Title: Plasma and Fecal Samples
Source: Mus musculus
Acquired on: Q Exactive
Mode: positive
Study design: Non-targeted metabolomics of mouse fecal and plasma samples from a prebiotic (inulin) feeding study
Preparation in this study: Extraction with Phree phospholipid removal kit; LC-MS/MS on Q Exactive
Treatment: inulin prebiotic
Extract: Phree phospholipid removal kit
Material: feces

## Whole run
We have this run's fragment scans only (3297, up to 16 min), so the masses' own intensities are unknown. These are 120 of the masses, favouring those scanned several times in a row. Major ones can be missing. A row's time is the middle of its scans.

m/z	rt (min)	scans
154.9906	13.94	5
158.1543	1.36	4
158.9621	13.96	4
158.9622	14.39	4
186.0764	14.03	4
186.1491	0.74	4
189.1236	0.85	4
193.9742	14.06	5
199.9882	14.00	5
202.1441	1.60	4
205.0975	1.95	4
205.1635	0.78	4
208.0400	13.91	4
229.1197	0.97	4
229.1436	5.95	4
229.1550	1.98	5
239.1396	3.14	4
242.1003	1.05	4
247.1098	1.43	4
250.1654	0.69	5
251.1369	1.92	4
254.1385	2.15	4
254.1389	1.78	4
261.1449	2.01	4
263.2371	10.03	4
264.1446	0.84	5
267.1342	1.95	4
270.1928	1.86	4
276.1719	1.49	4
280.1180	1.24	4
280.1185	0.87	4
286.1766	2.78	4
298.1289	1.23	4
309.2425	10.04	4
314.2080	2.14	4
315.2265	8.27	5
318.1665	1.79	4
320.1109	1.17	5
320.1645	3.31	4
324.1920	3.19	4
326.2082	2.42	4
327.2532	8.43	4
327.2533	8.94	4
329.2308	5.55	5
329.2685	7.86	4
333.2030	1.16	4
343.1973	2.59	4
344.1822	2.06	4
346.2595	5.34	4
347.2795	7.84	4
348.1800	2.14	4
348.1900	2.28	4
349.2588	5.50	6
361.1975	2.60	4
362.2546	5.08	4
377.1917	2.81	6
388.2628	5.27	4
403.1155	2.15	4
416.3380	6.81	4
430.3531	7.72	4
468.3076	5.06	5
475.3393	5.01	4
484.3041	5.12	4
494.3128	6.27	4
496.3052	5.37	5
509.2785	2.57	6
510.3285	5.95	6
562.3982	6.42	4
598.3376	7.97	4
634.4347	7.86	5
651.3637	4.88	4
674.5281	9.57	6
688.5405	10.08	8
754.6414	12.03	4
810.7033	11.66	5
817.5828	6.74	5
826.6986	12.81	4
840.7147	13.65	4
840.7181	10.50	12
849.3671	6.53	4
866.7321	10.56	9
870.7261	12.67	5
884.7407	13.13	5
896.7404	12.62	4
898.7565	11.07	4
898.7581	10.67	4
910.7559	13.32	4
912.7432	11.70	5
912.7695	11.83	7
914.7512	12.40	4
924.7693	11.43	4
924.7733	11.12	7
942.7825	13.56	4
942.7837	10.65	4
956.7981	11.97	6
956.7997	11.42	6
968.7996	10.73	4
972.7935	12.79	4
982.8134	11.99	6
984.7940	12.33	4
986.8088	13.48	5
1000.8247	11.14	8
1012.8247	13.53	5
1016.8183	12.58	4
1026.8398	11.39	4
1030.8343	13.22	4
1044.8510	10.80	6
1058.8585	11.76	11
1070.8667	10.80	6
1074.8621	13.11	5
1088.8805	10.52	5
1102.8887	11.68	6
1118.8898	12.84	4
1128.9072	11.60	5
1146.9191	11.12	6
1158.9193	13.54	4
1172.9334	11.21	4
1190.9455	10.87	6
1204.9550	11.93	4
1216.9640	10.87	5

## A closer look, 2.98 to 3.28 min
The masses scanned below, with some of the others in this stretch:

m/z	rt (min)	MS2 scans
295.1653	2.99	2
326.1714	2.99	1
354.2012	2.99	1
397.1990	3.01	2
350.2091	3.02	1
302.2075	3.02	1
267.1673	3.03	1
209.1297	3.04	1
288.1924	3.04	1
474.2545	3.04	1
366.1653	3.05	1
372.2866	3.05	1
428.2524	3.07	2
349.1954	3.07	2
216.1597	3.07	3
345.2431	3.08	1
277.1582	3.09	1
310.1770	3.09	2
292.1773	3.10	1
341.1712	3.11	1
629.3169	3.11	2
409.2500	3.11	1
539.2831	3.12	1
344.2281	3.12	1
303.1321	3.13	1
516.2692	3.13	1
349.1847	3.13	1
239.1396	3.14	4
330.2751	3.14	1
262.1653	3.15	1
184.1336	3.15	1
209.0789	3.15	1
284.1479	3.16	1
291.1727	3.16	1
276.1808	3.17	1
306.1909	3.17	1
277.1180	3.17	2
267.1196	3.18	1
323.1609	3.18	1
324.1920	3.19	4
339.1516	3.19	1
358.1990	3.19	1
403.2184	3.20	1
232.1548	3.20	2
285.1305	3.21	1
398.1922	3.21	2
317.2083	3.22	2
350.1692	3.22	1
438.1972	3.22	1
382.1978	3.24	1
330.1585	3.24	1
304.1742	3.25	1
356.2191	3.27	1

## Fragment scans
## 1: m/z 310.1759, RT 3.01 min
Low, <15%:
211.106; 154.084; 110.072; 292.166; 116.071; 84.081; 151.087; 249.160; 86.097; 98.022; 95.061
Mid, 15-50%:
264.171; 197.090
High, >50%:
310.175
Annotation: Ion formula probably C15H24N3O4+. (p = 0.69).
Fragment ions: 84.081 C5H10N+; 86.097 C5H12N+; 110.072 C5H8N3+; 116.071 C5H10NO2+; 151.087 C8H11N2O+; 249.160 C14H21N2O2+ (loss of CH3NO2); 264.171 C14H22N3O2+ (loss of CH2O2); 292.166 C15H22N3O3+ (loss of H2O); 310.175 C15H24N3O4+ (precursor)

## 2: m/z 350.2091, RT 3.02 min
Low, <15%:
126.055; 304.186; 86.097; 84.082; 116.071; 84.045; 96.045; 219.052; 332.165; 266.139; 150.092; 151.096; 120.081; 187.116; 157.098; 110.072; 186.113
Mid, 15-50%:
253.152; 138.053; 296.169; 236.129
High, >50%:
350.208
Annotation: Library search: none. No formula scored well. Small ions: 150.092 C9H12NO+, 126.055 C6H8NO2+, 120.081 C8H10N+, 116.071 C5H10NO2+, 96.045 C5H6NO+, 86.097 C5H12N+, 84.082 C5H10N+, 84.045 C4H6NO+. Commonly read as 86.097 (leucine or isoleucine immonium), 84.082 (lysine or pipecolate immonium), 84.045 (glutamate or glutamine fragment), though other structures fit.

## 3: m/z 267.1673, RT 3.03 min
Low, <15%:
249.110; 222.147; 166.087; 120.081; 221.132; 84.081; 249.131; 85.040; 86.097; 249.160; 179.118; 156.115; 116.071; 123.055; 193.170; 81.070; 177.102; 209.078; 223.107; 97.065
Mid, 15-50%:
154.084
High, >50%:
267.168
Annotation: Likely formula C12H24N2O3 ([M+Na]+, ion C12H24N2NaO3+). (p = 0.97).
Ranked candidates for C12H24N2O3 [M+Na]+: Leucylleucine, CC(C)CC(N)C(=O)NC(CC(C)C)C(=O)O: 0.09; H-Ile-Leu-OH, CCC(C)C(N)C(=O)NC(CC(C)C)C(=O)O: 0.06; not listed: 0.85
Fragment ions: 81.070 C6H9+; 84.081 C5H10N+; 85.040 C3H5N2O+; 86.097 C5H12N+; 97.065 C6H9O+; 116.071 C5H10NO2+; 120.081 C8H10N+; 123.055 C6H7N2O+; 154.084 C6H13NNaO2+; 166.087 C9H12NO2+; 179.118 C10H15N2O+; 193.170 C12H21N2+; 222.147 C11H21NNaO2+ (loss of CH3NO); 223.107 C9H16N2NaO3+ (loss of C3H8); 267.168 C12H24N2NaO3+ (precursor)

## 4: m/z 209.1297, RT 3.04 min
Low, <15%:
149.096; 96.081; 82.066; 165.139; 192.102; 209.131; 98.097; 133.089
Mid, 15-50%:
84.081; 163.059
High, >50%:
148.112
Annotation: Ion formula C11H17N2O2+; adduct and structure open. (p = 0.95).
Fragment ions: 82.066 C5H8N+; 84.081 C5H10N+; 96.081 C6H10N+; 148.112 C10H14N+ (loss of CH3NO2); 149.096 C10H13O+ (loss of CH4N2O); 165.139 C10H17N2+ (loss of CO2); 192.102 C11H14NO2+ (loss of NH3); 209.131 C11H17N2O2+ (precursor)

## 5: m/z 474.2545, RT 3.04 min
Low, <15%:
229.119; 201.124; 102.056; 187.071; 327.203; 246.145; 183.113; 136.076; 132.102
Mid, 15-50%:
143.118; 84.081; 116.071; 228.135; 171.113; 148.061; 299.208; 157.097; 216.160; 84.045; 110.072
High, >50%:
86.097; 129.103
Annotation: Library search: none. No formula scored well. Small ions: 116.071 C5H10NO2+, 102.056 C4H8NO2+, 86.097 C5H12N+, 84.081 C5H10N+, 84.045 C4H6NO+. Commonly read as 86.097 (leucine or isoleucine immonium), 84.081 (lysine or pipecolate immonium), 84.045 (glutamate or glutamine fragment), though other structures fit.

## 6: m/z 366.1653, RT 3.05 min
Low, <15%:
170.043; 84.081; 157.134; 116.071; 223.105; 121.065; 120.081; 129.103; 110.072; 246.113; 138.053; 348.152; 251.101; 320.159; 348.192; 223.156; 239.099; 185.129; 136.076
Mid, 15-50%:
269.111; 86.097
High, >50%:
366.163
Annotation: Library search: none. No formula scored well. Mass differences fit CH2O2 to 320.159. Small ions: 136.076 C8H10NO+, 129.103 C6H13N2O+, 121.065 C8H9O+, 120.081 C8H10N+, 116.071 C5H10NO2+, 86.097 C5H12N+, 84.081 C5H10N+. Commonly read as 120.081 (phenylalanine immonium), 86.097 (leucine or isoleucine immonium), 84.081 (lysine or pipecolate immonium), though other structures fit.

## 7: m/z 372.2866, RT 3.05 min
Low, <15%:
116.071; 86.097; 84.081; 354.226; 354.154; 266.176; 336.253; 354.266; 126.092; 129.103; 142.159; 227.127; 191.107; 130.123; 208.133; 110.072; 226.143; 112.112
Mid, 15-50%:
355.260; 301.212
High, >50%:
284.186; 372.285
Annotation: Likely formula C19H37N3O4 ([M+H]+, ion C19H38N3O4+). (p = 0.72).
Fragment ions: 84.081 C5H10N+; 86.097 C5H12N+; 116.071 C5H10NO2+; 126.092 C7H12NO+; 129.103 C6H13N2O+; 142.159 C9H20N+; 227.127 C12H19O4+; 284.186 C15H26NO4+ (loss of C4H12N2); 301.212 C15H29N2O4+ (loss of C4H9N); 355.260 C19H35N2O4+ (loss of NH3); 372.285 C19H38N3O4+ (precursor)

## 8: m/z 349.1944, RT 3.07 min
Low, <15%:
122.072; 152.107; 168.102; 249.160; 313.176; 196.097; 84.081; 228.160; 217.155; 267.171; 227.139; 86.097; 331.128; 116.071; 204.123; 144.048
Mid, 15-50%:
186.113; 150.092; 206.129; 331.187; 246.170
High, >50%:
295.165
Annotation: Ion formula probably C15H29N2O7+. (p = 0.66).
Fragment ions: 84.081 C5H10N+; 86.097 C5H12N+; 116.071 C5H10NO2+; 150.092 C9H12NO+; 152.107 C9H14NO+; 168.102 C9H14NO2+; 186.113 C9H16NO3+; 204.123 C9H18NO4+; 217.155 C10H21N2O3+; 227.139 C11H19N2O3+; 228.160 C12H22NO3+; 246.170 C12H24NO4+; 249.160 C14H21N2O2+; 267.171 C14H23N2O3+; 295.165 C15H23N2O4+ (loss of 3 H2O); 313.176 C15H25N2O5+ (loss of 2 H2O); 331.187 C15H27N2O6+ (loss of H2O)

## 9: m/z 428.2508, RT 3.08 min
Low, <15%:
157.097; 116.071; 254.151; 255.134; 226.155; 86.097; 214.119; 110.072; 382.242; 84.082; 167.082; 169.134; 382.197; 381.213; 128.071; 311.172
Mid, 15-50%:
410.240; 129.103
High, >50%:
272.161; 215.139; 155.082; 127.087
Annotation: Likely formula C19H33N5O6 ([M+H]+, ion C19H34N5O6+). (p = 0.97).
Ranked candidates for C19H33N5O6 [M+H]+: CC(C)C(NC(=O)C1CCCN1C(=O)CNC(=O)C(NC(=O)CN)C(C)C)C(=O)O (in silico): 0.19; not listed: 0.81
Fragment ions: 84.082 C5H10N+; 86.097 C5H12N+; 110.072 C5H8N3+; 116.071 C5H10NO2+; 127.087 C6H11N2O+; 129.103 C6H13N2O+; 155.082 C7H11N2O2+; 157.097 C7H13N2O2+; 167.082 C8H11N2O2+; 169.134 C9H17N2O+; 214.119 C9H16N3O3+; 215.139 C10H19N2O3+; 226.155 C11H20N3O2+; 254.151 C12H20N3O3+; 255.134 C12H19N2O4+; 272.161 C12H22N3O4+; 410.240 C19H32N5O5+ (loss of H2O)

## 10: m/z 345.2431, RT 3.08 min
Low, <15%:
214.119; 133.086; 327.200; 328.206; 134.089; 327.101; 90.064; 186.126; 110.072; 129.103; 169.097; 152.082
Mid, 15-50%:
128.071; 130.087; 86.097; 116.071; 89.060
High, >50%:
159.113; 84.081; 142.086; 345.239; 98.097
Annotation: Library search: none. No formula scored well. Small ions: 129.103 C6H13N2O+, 116.071 C5H10NO2+, 98.097 C6H12N+, 89.060 C4H9O2+, 86.097 C5H12N+, 84.081 C5H10N+. Commonly read as 89.060 (polyethylene glycol unit), 86.097 (leucine or isoleucine immonium), 84.081 (lysine or pipecolate immonium), though other structures fit.

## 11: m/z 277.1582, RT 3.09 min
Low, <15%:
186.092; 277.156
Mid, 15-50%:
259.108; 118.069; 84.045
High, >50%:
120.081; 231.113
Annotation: Likely formula C12H24N2O3S ([M+H]+, ion C12H25N2O3S+). (p = 0.91). Likely class: Carboxylic acids and derivatives.
Ranked candidates for C12H24N2O3S [M+H]+: CCC(C)C(NC(=O)C(CCSC)NC)C(=O)O (in silico): 0.15; CNC(CCSC)C(=O)NC(CC(C)C)C(=O)O (in silico): 0.04; not listed: 0.81
Fragment ions: 84.045 C4H6NO+; 118.069 C5H12NS+; 120.081 C8H10N+; 277.156 C12H25N2O3S+ (precursor)

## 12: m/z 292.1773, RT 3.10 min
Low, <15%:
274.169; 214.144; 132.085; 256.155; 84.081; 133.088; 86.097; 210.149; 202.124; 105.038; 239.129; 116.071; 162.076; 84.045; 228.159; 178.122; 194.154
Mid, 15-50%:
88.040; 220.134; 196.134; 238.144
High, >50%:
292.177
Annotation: Likely formula C13H26N2O3S ([M+H]+, ion C13H27N2O3S+). (p = 0.85) Likely class: Carboxylic acids and derivatives. What was isolated is the M+1 isotope of that ion.

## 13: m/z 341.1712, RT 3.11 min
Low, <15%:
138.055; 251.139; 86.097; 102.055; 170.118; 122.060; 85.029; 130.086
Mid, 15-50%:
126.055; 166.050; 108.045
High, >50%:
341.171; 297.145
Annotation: Likely metal adduct ion. (p = 0.56)

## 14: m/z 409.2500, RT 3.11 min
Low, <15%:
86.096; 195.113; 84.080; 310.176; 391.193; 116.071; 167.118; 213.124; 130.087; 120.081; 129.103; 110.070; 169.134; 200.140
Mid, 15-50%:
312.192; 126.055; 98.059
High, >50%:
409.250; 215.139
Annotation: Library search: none. No formula scored well. Small ions: 129.103 C6H13N2O+, 126.055 C6H8NO2+, 120.081 C8H10N+, 116.071 C5H10NO2+, 86.096 C5H12N+, 84.080 C5H10N+. Commonly read as 86.096 (leucine or isoleucine immonium), though other structures fit.

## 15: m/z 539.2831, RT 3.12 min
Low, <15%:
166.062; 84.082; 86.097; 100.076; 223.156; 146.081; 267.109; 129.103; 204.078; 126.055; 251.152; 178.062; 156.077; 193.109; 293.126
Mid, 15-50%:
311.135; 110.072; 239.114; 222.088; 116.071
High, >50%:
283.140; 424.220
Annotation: Ion formula probably C24H39N6O8+. (p = 0.59).
Fragment ions: 84.082 C5H10N+; 86.097 C5H12N+; 100.076 C5H10NO+; 110.072 C5H8N3+; 116.071 C5H10NO2+; 126.055 C6H8NO2+; 129.103 C6H13N2O+; 146.081 C6H12NO3+; 156.077 C6H10N3O2+; 166.062 C7H8N3O2+; 178.062 C8H8N3O2+; 193.109 C9H13N4O+; 204.078 C10H10N3O2+; 222.088 C10H12N3O3+; 293.126 C13H17N4O4+; 311.135 C13H19N4O5+; 424.220 C19H30N5O6+

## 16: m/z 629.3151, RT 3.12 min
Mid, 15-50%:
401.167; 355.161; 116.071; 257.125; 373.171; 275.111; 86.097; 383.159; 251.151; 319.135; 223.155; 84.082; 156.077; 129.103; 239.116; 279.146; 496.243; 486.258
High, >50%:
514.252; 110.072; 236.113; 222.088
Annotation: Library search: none. Candidate ion formulas, none certain: C27H45N6O11+ 0.08. Small ions: 129.103 C6H13N2O+, 116.071 C5H10NO2+, 86.097 C5H12N+, 84.082 C5H10N+. Commonly read as 86.097 (leucine or isoleucine immonium), 84.082 (lysine or pipecolate immonium), though other structures fit.

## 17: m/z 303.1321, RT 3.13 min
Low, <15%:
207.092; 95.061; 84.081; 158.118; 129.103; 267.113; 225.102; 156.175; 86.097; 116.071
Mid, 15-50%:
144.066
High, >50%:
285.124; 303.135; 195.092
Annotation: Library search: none. No formula scored well. Small ions: 144.066 C6H10NO3+, 95.061 C5H7N2+, 84.081 C5H10N+.

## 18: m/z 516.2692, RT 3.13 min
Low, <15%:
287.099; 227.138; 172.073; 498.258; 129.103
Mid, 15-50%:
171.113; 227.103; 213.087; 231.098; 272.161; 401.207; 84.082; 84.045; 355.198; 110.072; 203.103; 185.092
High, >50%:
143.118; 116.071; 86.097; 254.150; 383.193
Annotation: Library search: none. Candidate ion formulas, none certain: C27H38N3O7+ 0.11. Mass differences fit H2O to 498.258. Small ions: 129.103 C6H13N2O+, 116.071 C5H10NO2+, 86.097 C5H12N+, 84.082 C5H10N+, 84.045 C4H6NO+. Commonly read as 86.097 (leucine or isoleucine immonium), 84.082 (lysine or pipecolate immonium), 84.045 (glutamate or glutamine fragment), though other structures fit.

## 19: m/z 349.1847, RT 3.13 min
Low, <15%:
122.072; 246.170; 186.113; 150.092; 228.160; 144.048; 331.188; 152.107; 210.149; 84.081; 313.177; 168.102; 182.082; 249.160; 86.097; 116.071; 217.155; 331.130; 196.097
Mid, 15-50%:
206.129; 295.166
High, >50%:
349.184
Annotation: Ion formula probably C14H30NaO8+. This ion alone may not settle the call.

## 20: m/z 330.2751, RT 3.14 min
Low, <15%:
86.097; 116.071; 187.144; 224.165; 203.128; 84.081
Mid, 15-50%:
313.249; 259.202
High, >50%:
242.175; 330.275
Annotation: Likely formula C17H35N3O3 ([M+H]+, ion C17H36N3O3+). (p = 0.87).
Ranked candidates for C17H35N3O3 [M+H]+: NCCCCNCCCNC(=O)CCCCCCCCC(=O)O (in silico): 0.12; NCCCNCCCCNC(=O)CCCCCCCCC(=O)O (in silico): 0.07; not listed: 0.81
Fragment ions: 86.097 C5H12N+; 116.071 C5H10NO2+; 187.144 C9H19N2O2+; 242.175 C13H24NO3+ (loss of C4H12N2); 259.202 C13H27N2O3+ (loss of C4H9N); 313.249 C17H33N2O3+ (loss of NH3); 330.275 C17H36N3O3+ (precursor)

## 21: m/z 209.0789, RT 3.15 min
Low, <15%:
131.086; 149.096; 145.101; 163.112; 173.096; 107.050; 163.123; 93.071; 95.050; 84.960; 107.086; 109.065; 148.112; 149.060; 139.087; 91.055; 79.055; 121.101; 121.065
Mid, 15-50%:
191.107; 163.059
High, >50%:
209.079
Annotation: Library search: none. No formula scored well. Small ions: 109.065 C7H9O+, 107.086 C8H11+, 95.050 C6H7O+, 93.071 C7H9+, 79.055 C6H7+.

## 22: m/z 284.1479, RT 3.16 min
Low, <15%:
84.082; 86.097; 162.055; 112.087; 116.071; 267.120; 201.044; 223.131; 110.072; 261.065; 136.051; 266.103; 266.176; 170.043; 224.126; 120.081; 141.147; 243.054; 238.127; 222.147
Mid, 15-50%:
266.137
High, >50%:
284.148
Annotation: Ion formula probably C12H23NNaO5+. This ion alone may not settle the call. (p = 0.81).
Fragment ions: 84.082 C5H10N+; 86.097 C5H12N+; 116.071 C5H10NO2+; 120.081 C8H10N+; 136.051 C8H8O2+•; 170.043 C5H9NNaO4+; 222.147 C11H21NNaO2+ (loss of CH2O3); 223.131 C11H20NaO3+ (loss of CH3NO2); 224.126 C10H19NNaO3+ (loss of C2H4O2); 266.137 C12H21NNaO4+ (loss of H2O); 267.120 C12H20NaO5+ (loss of NH3); 284.148 C12H23NNaO5+ (precursor)

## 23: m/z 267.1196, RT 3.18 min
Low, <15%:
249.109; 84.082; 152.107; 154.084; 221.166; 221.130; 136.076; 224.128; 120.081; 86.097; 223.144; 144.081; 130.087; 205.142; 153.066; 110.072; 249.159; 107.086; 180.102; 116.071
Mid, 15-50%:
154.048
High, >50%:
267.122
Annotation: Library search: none. No formula scored well. Mass differences fit H2O to 249.109. Small ions: 130.087 C6H12NO2+.

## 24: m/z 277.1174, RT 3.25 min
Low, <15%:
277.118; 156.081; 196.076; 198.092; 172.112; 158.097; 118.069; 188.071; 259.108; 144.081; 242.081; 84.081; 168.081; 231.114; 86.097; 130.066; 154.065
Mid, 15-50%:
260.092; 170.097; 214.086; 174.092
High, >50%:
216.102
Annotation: Ion formula C14H17N2O4+; adduct and structure open. (p = 1.00).
Ranked candidates for C14H16N2O4 [M+H]+: O=C(O)CC(NCCc1c[nH]c2ccccc12)C(=O)O: 0.10; not listed: 0.90
Fragment ions: 84.081 C5H10N+; 86.097 C5H12N+; 144.081 C10H10N+; 156.081 C11H10N+; 158.097 C11H12N+; 168.081 C12H10N+; 170.097 C12H12N+; 172.112 C12H14N+; 174.092 C11H12NO+; 188.071 C11H10NO2+ (loss of C3H7NO2); 196.076 C13H10NO+; 198.092 C13H12NO+ (loss of CH5NO3); 214.086 C13H12NO2+ (loss of CH5NO2); 216.102 C13H14NO2+ (loss of CH3NO2); 231.114 C13H15N2O2+ (loss of CH2O2); 242.081 C14H12NO3+ (loss of H2O + NH3); 259.108 C14H15N2O3+ (loss of H2O); 260.092 C14H14NO4+ (loss of NH3); 277.118 C14H17N2O4+ (precursor)

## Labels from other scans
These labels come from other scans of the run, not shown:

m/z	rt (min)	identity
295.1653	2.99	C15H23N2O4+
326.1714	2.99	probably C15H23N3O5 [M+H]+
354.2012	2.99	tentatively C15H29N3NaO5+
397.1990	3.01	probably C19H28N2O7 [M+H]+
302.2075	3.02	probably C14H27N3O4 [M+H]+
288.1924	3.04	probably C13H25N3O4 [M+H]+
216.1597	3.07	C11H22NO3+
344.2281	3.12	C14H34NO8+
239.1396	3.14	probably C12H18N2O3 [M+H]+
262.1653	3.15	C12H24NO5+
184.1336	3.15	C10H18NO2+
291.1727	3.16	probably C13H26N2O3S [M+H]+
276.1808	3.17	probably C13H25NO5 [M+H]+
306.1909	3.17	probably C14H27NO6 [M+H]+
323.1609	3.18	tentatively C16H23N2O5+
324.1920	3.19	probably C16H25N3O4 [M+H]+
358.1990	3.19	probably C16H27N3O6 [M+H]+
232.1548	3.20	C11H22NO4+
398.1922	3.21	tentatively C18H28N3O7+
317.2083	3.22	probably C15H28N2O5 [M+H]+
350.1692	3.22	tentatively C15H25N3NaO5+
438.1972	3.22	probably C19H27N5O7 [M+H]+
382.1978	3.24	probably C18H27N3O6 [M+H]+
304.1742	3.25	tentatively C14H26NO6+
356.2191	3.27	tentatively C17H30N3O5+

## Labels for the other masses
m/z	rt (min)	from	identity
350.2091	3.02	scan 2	not assigned
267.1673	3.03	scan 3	probably C12H24N2O3 [M+Na]+
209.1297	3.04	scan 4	C11H17N2O2+
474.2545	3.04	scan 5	not assigned
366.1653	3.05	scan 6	not assigned
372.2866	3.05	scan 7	probably C19H37N3O4 [M+H]+
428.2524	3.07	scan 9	probably C19H33N5O6 [M+H]+
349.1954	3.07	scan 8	tentatively C15H29N2O7+
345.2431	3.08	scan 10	not assigned
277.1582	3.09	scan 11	probably C12H24N2O3S [M+H]+
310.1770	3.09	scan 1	tentatively C15H24N3O4+
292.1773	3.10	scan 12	perhaps an isotope peak of C13H27N2O3S+
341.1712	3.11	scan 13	probably a metal adduct ion
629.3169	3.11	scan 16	not assigned
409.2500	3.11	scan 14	not assigned
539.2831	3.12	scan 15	tentatively C24H39N6O8+
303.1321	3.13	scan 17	not assigned
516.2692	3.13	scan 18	not assigned
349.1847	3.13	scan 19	tentatively C14H30NaO8+
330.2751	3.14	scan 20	probably C17H35N3O3 [M+H]+
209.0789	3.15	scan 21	not assigned
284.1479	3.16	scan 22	tentatively C12H23NNaO5+
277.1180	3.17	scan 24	C14H17N2O4+
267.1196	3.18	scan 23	not assigned
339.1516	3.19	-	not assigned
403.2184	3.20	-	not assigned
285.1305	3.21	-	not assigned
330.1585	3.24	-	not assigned